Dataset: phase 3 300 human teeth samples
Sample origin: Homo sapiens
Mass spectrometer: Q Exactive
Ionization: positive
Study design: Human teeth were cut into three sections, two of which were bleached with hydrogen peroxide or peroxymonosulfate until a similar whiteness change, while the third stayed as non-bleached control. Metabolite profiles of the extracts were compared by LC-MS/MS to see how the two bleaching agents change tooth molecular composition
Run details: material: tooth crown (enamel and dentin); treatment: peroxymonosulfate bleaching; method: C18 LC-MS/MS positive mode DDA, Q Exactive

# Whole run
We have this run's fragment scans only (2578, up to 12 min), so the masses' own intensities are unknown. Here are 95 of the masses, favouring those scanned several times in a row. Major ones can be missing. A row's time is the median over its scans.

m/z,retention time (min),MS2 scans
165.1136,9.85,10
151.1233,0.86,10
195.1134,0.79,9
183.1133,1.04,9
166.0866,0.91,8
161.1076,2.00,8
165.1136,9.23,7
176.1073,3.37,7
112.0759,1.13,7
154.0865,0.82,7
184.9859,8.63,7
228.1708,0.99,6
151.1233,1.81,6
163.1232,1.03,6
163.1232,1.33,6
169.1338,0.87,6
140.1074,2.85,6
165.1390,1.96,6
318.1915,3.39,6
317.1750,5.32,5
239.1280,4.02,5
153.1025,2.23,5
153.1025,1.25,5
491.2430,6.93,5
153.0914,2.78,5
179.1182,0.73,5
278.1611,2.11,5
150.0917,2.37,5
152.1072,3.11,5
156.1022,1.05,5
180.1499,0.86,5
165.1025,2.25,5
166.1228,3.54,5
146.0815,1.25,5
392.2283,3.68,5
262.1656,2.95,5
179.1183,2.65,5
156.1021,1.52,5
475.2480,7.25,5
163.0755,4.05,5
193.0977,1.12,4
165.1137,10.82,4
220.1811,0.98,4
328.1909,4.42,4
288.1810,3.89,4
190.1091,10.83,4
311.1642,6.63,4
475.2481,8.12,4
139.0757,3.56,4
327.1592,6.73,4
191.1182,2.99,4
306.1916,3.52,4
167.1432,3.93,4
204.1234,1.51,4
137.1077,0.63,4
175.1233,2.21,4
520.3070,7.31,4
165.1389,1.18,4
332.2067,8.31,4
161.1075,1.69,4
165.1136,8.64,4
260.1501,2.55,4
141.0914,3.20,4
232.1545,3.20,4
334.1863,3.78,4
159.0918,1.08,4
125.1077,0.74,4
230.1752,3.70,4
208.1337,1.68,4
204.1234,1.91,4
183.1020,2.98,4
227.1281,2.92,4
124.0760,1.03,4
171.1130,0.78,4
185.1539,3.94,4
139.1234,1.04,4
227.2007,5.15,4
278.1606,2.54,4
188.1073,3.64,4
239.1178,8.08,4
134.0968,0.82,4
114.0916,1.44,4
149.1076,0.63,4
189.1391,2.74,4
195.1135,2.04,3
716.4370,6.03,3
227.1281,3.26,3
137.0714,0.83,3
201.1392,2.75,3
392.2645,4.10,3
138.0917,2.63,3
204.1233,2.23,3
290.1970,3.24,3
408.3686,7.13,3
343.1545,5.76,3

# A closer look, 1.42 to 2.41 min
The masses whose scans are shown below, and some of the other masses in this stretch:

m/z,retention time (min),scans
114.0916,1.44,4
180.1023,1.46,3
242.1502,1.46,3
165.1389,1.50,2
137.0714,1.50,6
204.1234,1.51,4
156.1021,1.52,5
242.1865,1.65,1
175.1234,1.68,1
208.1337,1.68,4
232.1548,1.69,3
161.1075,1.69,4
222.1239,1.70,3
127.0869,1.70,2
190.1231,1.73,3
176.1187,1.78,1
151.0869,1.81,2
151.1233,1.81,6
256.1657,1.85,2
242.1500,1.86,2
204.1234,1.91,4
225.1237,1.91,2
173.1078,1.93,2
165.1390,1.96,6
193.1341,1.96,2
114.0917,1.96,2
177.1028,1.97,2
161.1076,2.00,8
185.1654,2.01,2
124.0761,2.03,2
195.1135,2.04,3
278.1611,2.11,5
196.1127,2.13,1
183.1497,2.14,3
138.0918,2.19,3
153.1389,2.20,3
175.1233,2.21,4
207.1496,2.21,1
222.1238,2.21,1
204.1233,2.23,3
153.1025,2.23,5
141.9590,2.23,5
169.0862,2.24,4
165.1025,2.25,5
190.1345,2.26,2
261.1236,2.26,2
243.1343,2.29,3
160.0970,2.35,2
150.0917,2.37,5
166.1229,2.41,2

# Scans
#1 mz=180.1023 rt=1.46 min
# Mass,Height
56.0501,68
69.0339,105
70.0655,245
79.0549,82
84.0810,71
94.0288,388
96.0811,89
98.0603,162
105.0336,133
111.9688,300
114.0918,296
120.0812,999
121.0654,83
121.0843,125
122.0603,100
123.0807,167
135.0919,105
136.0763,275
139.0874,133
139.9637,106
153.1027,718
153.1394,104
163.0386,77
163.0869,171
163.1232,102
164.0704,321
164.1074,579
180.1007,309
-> C10H14NO2+; most likely C10H13NO2 as [M+H]+. No structure assigned.
Peak assignments: 56.0501 C3H6N+; 69.0339 C4H5O+; 70.0655 C4H8N+; 79.0549 C6H7+; 84.0810 C5H10N+; 94.0288 C5H4NO+; 96.0811 C6H10N+; 98.0603 C5H8NO+; 105.0336 C7H5O+; 114.0918 C6H12NO+; 120.0812 C8H10N+; 121.0654 C8H9O+; 122.0603 C7H8NO+; 123.0807 C8H11O+; 136.0763 C8H10NO+; 164.0704 C9H10NO2+; 180.1007 precursor

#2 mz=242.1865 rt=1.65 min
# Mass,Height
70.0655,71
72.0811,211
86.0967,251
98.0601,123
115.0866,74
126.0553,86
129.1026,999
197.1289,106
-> The ion is C12H24N3O2+. Likely class: Carboxylic acids and derivatives. This scan alone may not settle the call.
Peak assignments: 70.0655 C4H8N+; 72.0811 C4H10N+; 86.0967 C5H12N+; 98.0601 C5H8NO+; 115.0866 C5H11N2O+; 126.0553 C6H8NO2+; 129.1026 C6H13N2O+; 197.1289 C10H17N2O2+

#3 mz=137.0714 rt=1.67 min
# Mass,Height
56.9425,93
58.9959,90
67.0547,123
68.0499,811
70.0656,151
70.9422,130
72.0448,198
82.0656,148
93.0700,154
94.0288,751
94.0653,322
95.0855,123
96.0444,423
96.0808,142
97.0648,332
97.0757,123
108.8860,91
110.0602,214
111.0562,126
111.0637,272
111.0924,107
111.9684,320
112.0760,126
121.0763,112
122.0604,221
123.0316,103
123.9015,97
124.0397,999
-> The ion is C7H9N2O+.
Peak assignments: 67.0547 C5H7+; 68.0499 C4H6N+; 70.0656 C4H8N+; 72.0448 C3H6NO+; 82.0656 C5H8N+; 94.0288 C5H4NO+; 94.0653 C6H8N+; 96.0444 C5H6NO+; 97.0648 C6H9O+; 110.0602 C6H8NO+; 111.0562 C5H7N2O+

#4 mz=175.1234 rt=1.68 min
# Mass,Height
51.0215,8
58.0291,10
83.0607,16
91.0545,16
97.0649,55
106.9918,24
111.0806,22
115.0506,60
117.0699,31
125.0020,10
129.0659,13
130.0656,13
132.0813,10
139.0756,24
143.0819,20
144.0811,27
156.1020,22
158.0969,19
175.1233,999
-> The ion is C11H15N2+. This scan alone may not settle the call.

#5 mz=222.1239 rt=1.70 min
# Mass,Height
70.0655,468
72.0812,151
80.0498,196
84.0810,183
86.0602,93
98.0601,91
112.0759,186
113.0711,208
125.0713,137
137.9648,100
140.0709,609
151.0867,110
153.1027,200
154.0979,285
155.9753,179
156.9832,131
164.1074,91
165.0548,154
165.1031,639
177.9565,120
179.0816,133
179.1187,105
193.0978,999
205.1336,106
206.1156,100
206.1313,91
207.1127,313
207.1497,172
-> The ion is C11H16N3O2+. This scan alone may not settle the call.
Peak assignments: 70.0655 C4H8N+; 72.0812 C4H10N+; 80.0498 C5H6N+; 84.0810 C5H10N+; 86.0602 C4H8NO+; 98.0601 C5H8NO+; 112.0759 C6H10NO+; 113.0711 C5H9N2O+; 125.0713 C6H9N2O+; 140.0709 C7H10NO2+; 151.0867 C8H11N2O+; 153.1027 C8H13N2O+; 154.0979 C7H12N3O+; 164.1074 C10H14NO+; 165.1031 C9H13N2O+; 179.0816 C9H11N2O2+; 179.1187 C10H15N2O+; 193.0978 C10H13N2O2+

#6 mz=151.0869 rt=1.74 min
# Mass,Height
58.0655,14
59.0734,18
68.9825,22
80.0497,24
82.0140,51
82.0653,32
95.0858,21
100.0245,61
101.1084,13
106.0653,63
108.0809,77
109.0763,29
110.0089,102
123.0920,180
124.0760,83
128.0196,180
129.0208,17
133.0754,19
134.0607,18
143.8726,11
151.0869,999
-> The ion is C8H11N2O+.
Peak assignments: 58.0655 C3H8N+; 80.0497 C5H6N+; 82.0653 C5H8N+; 95.0858 C7H11+; 106.0653 C7H8N+; 108.0809 C7H10N+; 109.0763 C6H9N2+; 123.0920 C7H11N2+; 124.0760 C7H10NO+; 133.0754 C8H9N2+; 134.0607 C8H8NO+; 151.0869 precursor

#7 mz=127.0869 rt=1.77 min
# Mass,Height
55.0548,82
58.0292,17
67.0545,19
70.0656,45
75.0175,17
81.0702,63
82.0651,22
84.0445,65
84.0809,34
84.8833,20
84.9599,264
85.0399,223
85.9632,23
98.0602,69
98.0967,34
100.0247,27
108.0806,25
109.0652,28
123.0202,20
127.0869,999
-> C6H11N2O+; most likely C6H10N2O as [M+H]+. No structure assigned.
Peak assignments: 55.0548 C4H7+; 58.0292 C2H4NO+; 67.0545 C5H7+; 70.0656 C4H8N+; 82.0651 C5H8N+; 84.0445 C4H6NO+; 84.0809 C5H10N+; 85.0399 C3H5N2O+; 98.0602 C5H8NO+; 127.0869 precursor

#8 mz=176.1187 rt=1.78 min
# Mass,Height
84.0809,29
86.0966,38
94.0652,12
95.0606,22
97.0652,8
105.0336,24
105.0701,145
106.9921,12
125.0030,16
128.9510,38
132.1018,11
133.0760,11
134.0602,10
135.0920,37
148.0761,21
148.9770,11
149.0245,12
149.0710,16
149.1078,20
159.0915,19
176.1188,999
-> Ion formula probably C10H14N3+. This scan alone may not settle the call.
Peak assignments: 84.0809 C5H10N+; 94.0652 C6H8N+; 95.0606 C5H7N2+; 105.0701 C8H9+; 133.0760 C8H9N2+; 135.0920 C8H11N2+; 149.1078 C9H13N2+; 159.0915 C10H11N2+; 176.1188 precursor

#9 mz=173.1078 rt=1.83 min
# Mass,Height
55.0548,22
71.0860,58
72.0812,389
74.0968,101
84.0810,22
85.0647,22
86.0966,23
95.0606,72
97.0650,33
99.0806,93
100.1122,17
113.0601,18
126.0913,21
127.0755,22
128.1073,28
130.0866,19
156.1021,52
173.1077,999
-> Ion formula probably C11H13N2+.

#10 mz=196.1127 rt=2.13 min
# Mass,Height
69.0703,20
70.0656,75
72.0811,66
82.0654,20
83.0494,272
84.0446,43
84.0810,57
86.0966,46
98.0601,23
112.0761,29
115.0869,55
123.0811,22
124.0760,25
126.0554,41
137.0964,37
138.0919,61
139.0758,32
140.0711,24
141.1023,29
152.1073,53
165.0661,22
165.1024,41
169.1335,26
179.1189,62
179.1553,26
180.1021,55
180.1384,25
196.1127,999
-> Low-mass fragments fit 86.0966 C5H12N+, 72.0811 C4H10N+. Often a marker: 86.0966 (leucine or isoleucine immonium); isomers are possible. No confident formula. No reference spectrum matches.

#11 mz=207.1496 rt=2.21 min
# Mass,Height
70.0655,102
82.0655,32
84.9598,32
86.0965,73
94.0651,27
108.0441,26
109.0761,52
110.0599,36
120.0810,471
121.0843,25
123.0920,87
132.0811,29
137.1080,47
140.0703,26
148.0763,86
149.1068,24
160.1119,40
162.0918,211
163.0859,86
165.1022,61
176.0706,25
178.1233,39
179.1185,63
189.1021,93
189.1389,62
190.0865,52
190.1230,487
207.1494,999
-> C12H19N2O+; most likely C12H18N2O as [M+H]+. No structure assigned.
Ranked candidates for C12H18N2O [M+H]+: N-[4-(2-aminoethyl)phenyl]butanamide, CCCC(=O)Nc1ccc(CCN)cc1 0.26; something else 0.74
Peak assignments: 70.0655 C4H8N+; 82.0655 C5H8N+; 86.0965 C5H12N+; 94.0651 C6H8N+; 108.0441 C6H6NO+; 109.0761 C6H9N2+; 110.0599 C6H8NO+; 120.0810 C8H10N+; 123.0920 C7H11N2+; 132.0811 C9H10N+; 137.1080 C8H13N2+; 148.0763 C9H10NO+; 149.1068 C9H13N2+; 160.1119 C11H14N+; 162.0918 C10H12NO+; 165.1022 C9H13N2O+; 178.1233 C11H16NO+; 179.1185 C10H15N2O+; 189.1389 C12H17N2+; 190.1230 C12H16NO+; 207.1494 precursor

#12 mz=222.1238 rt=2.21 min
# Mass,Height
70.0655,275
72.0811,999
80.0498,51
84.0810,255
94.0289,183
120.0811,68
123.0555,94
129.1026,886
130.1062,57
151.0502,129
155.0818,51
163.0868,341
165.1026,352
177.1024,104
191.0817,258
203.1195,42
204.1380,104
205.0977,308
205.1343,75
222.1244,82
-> The ion is C11H16N3O2+. Likely class: Carboxylic acids and derivatives.
Peak assignments: 70.0655 C4H8N+; 72.0811 C4H10N+; 80.0498 C5H6N+; 84.0810 C5H10N+; 94.0289 C5H4NO+; 120.0811 C8H10N+; 123.0555 C6H7N2O+; 129.1026 C6H13N2O+; 151.0502 C7H7N2O2+; 155.0818 C7H11N2O2+; 163.0868 C9H11N2O+; 165.1026 C9H13N2O+; 177.1024 C10H13N2O+; 191.0817 C10H11N2O2+; 205.0977 C11H13N2O2+; 222.1244 precursor

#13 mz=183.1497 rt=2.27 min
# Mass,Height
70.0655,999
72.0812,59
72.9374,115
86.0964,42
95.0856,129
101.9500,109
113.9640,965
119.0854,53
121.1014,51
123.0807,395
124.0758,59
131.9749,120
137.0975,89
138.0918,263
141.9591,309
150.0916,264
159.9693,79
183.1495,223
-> Ion formula probably C10H19N2O+.

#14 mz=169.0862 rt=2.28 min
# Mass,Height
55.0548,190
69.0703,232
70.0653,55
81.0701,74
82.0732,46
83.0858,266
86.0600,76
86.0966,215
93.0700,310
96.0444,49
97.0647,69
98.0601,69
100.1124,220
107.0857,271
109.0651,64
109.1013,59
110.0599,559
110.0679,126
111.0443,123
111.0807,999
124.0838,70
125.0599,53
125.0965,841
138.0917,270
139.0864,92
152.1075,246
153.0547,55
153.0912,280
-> Precursor loses CO2 to 125.0965, C3H2O3 to 83.0858. Low-mass fragments fit 153.0547 C8H9O3+, 139.0864 C7H11N2O+, 125.0965 C8H13O+, 125.0599 C7H9O2+, 111.0807 C7H11O+, 111.0443 C6H7O2+, 110.0599 C6H8NO+, 109.1013 C8H13+, 109.0651 C7H9O+, 107.0857 C8H11+, 98.0601 C5H8NO+, 97.0647 C6H9O+, 93.0700 C7H9+, 83.0858 C6H11+, 81.0701 C6H9+, 69.0703 C5H9+, 55.0548 C4H7+. No confident formula. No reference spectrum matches.

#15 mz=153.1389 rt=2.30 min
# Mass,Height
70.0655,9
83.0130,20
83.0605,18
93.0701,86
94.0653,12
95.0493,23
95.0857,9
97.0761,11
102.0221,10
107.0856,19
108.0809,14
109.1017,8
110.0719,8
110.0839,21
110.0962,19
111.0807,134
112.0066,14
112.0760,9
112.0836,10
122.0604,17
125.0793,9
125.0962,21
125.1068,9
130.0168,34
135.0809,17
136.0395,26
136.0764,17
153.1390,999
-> Ion formula probably C9H17N2+. This scan alone may not settle the call.

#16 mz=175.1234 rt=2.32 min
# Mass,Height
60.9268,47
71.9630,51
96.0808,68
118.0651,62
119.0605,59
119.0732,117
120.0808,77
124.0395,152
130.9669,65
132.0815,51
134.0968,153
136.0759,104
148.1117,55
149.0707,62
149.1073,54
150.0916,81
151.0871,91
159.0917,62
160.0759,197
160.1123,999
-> Ion formula probably C11H15N2+.

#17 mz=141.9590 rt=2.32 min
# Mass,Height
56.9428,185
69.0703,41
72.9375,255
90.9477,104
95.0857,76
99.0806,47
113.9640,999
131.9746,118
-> Likely iron adduct ion: FeC3H4NO2+.

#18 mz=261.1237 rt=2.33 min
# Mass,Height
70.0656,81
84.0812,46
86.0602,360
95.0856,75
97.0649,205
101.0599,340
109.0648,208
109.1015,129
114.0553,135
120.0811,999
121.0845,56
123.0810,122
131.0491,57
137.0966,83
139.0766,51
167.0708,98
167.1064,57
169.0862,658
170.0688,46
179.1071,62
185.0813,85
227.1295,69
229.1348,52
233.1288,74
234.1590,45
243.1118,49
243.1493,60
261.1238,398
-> The ion is C14H17N2O3+. Likely class: Carboxylic acids and derivatives.
Peak assignments: 70.0656 C4H8N+; 84.0812 C5H10N+; 86.0602 C4H8NO+; 95.0856 C7H11+; 97.0649 C6H9O+; 101.0599 C5H9O2+; 109.0648 C7H9O+; 109.1015 C8H13+; 114.0553 C5H8NO2+; 120.0811 C8H10N+; 123.0810 C8H11O+; 131.0491 C9H7O+; 137.0966 C9H13O+; 139.0766 C8H11O2+; 167.0708 C9H11O3+; 167.1064 C10H15O2+; 169.0862 C9H13O3+; 179.1071 C11H15O2+; 233.1288 C13H17N2O2+; 261.1238 precursor

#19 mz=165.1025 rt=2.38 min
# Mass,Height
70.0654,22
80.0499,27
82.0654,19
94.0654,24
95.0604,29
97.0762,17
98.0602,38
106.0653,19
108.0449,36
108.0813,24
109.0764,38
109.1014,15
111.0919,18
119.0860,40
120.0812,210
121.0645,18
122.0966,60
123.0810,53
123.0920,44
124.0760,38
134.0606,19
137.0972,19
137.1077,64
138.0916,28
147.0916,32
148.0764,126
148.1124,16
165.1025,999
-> The ion is C9H13N2O+.
Peak assignments: 70.0654 C4H8N+; 80.0499 C5H6N+; 82.0654 C5H8N+; 94.0654 C6H8N+; 95.0604 C5H7N2+; 97.0762 C5H9N2+; 98.0602 C5H8NO+; 106.0653 C7H8N+; 108.0449 C6H6NO+; 108.0813 C7H10N+; 109.0764 C6H9N2+; 109.1014 C8H13+; 111.0919 C6H11N2+; 120.0812 C8H10N+; 121.0645 C8H9O+; 122.0966 C8H12N+; 123.0810 C8H11O+; 123.0920 C7H11N2+; 124.0760 C7H10NO+; 134.0606 C8H8NO+; 137.1077 C8H13N2+; 138.0916 C8H12NO+; 147.0916 C9H11N2+; 148.0764 C9H10NO+; 165.1025 precursor

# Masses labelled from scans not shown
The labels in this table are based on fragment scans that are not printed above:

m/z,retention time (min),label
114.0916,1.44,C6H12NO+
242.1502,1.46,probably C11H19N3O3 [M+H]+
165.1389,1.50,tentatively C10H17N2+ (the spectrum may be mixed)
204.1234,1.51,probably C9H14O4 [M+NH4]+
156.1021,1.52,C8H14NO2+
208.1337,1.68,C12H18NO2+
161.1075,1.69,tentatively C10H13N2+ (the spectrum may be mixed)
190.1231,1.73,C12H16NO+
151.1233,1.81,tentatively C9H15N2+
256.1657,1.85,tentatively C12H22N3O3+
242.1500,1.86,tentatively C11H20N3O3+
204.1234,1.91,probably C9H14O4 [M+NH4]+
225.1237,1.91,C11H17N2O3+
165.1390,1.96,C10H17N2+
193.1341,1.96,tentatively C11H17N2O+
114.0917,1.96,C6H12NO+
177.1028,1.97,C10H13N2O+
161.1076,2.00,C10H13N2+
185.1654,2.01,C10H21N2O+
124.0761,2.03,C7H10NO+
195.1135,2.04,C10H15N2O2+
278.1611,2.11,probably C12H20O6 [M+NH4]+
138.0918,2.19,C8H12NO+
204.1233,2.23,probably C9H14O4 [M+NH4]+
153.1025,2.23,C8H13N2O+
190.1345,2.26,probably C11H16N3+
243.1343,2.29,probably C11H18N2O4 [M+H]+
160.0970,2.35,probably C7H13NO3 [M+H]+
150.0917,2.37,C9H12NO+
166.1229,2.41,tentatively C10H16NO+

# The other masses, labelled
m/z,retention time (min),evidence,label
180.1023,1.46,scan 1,probably C10H13NO2 [M+H]+
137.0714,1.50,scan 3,C7H9N2O+
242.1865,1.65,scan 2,probably C12H24N3O2+
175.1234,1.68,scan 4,probably C11H15N2+
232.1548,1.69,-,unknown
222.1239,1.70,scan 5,probably C11H16N3O2+
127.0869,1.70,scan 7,probably C6H10N2O [M+H]+
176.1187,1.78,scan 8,tentatively C10H14N3+
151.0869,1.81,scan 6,C8H11N2O+
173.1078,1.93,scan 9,tentatively C11H13N2+
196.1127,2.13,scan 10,unknown
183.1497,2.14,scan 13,tentatively C10H19N2O+
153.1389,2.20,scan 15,tentatively C9H17N2+
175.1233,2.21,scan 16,tentatively C11H15N2+
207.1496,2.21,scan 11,probably C12H18N2O [M+H]+
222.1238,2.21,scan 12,C11H16N3O2+
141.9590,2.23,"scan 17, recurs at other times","probably an iron adduct ion (perhaps background, or a peak's tail)"
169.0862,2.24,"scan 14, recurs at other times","unknown (perhaps background, or a peak's tail)"
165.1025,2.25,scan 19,C9H13N2O+
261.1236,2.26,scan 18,C14H17N2O3+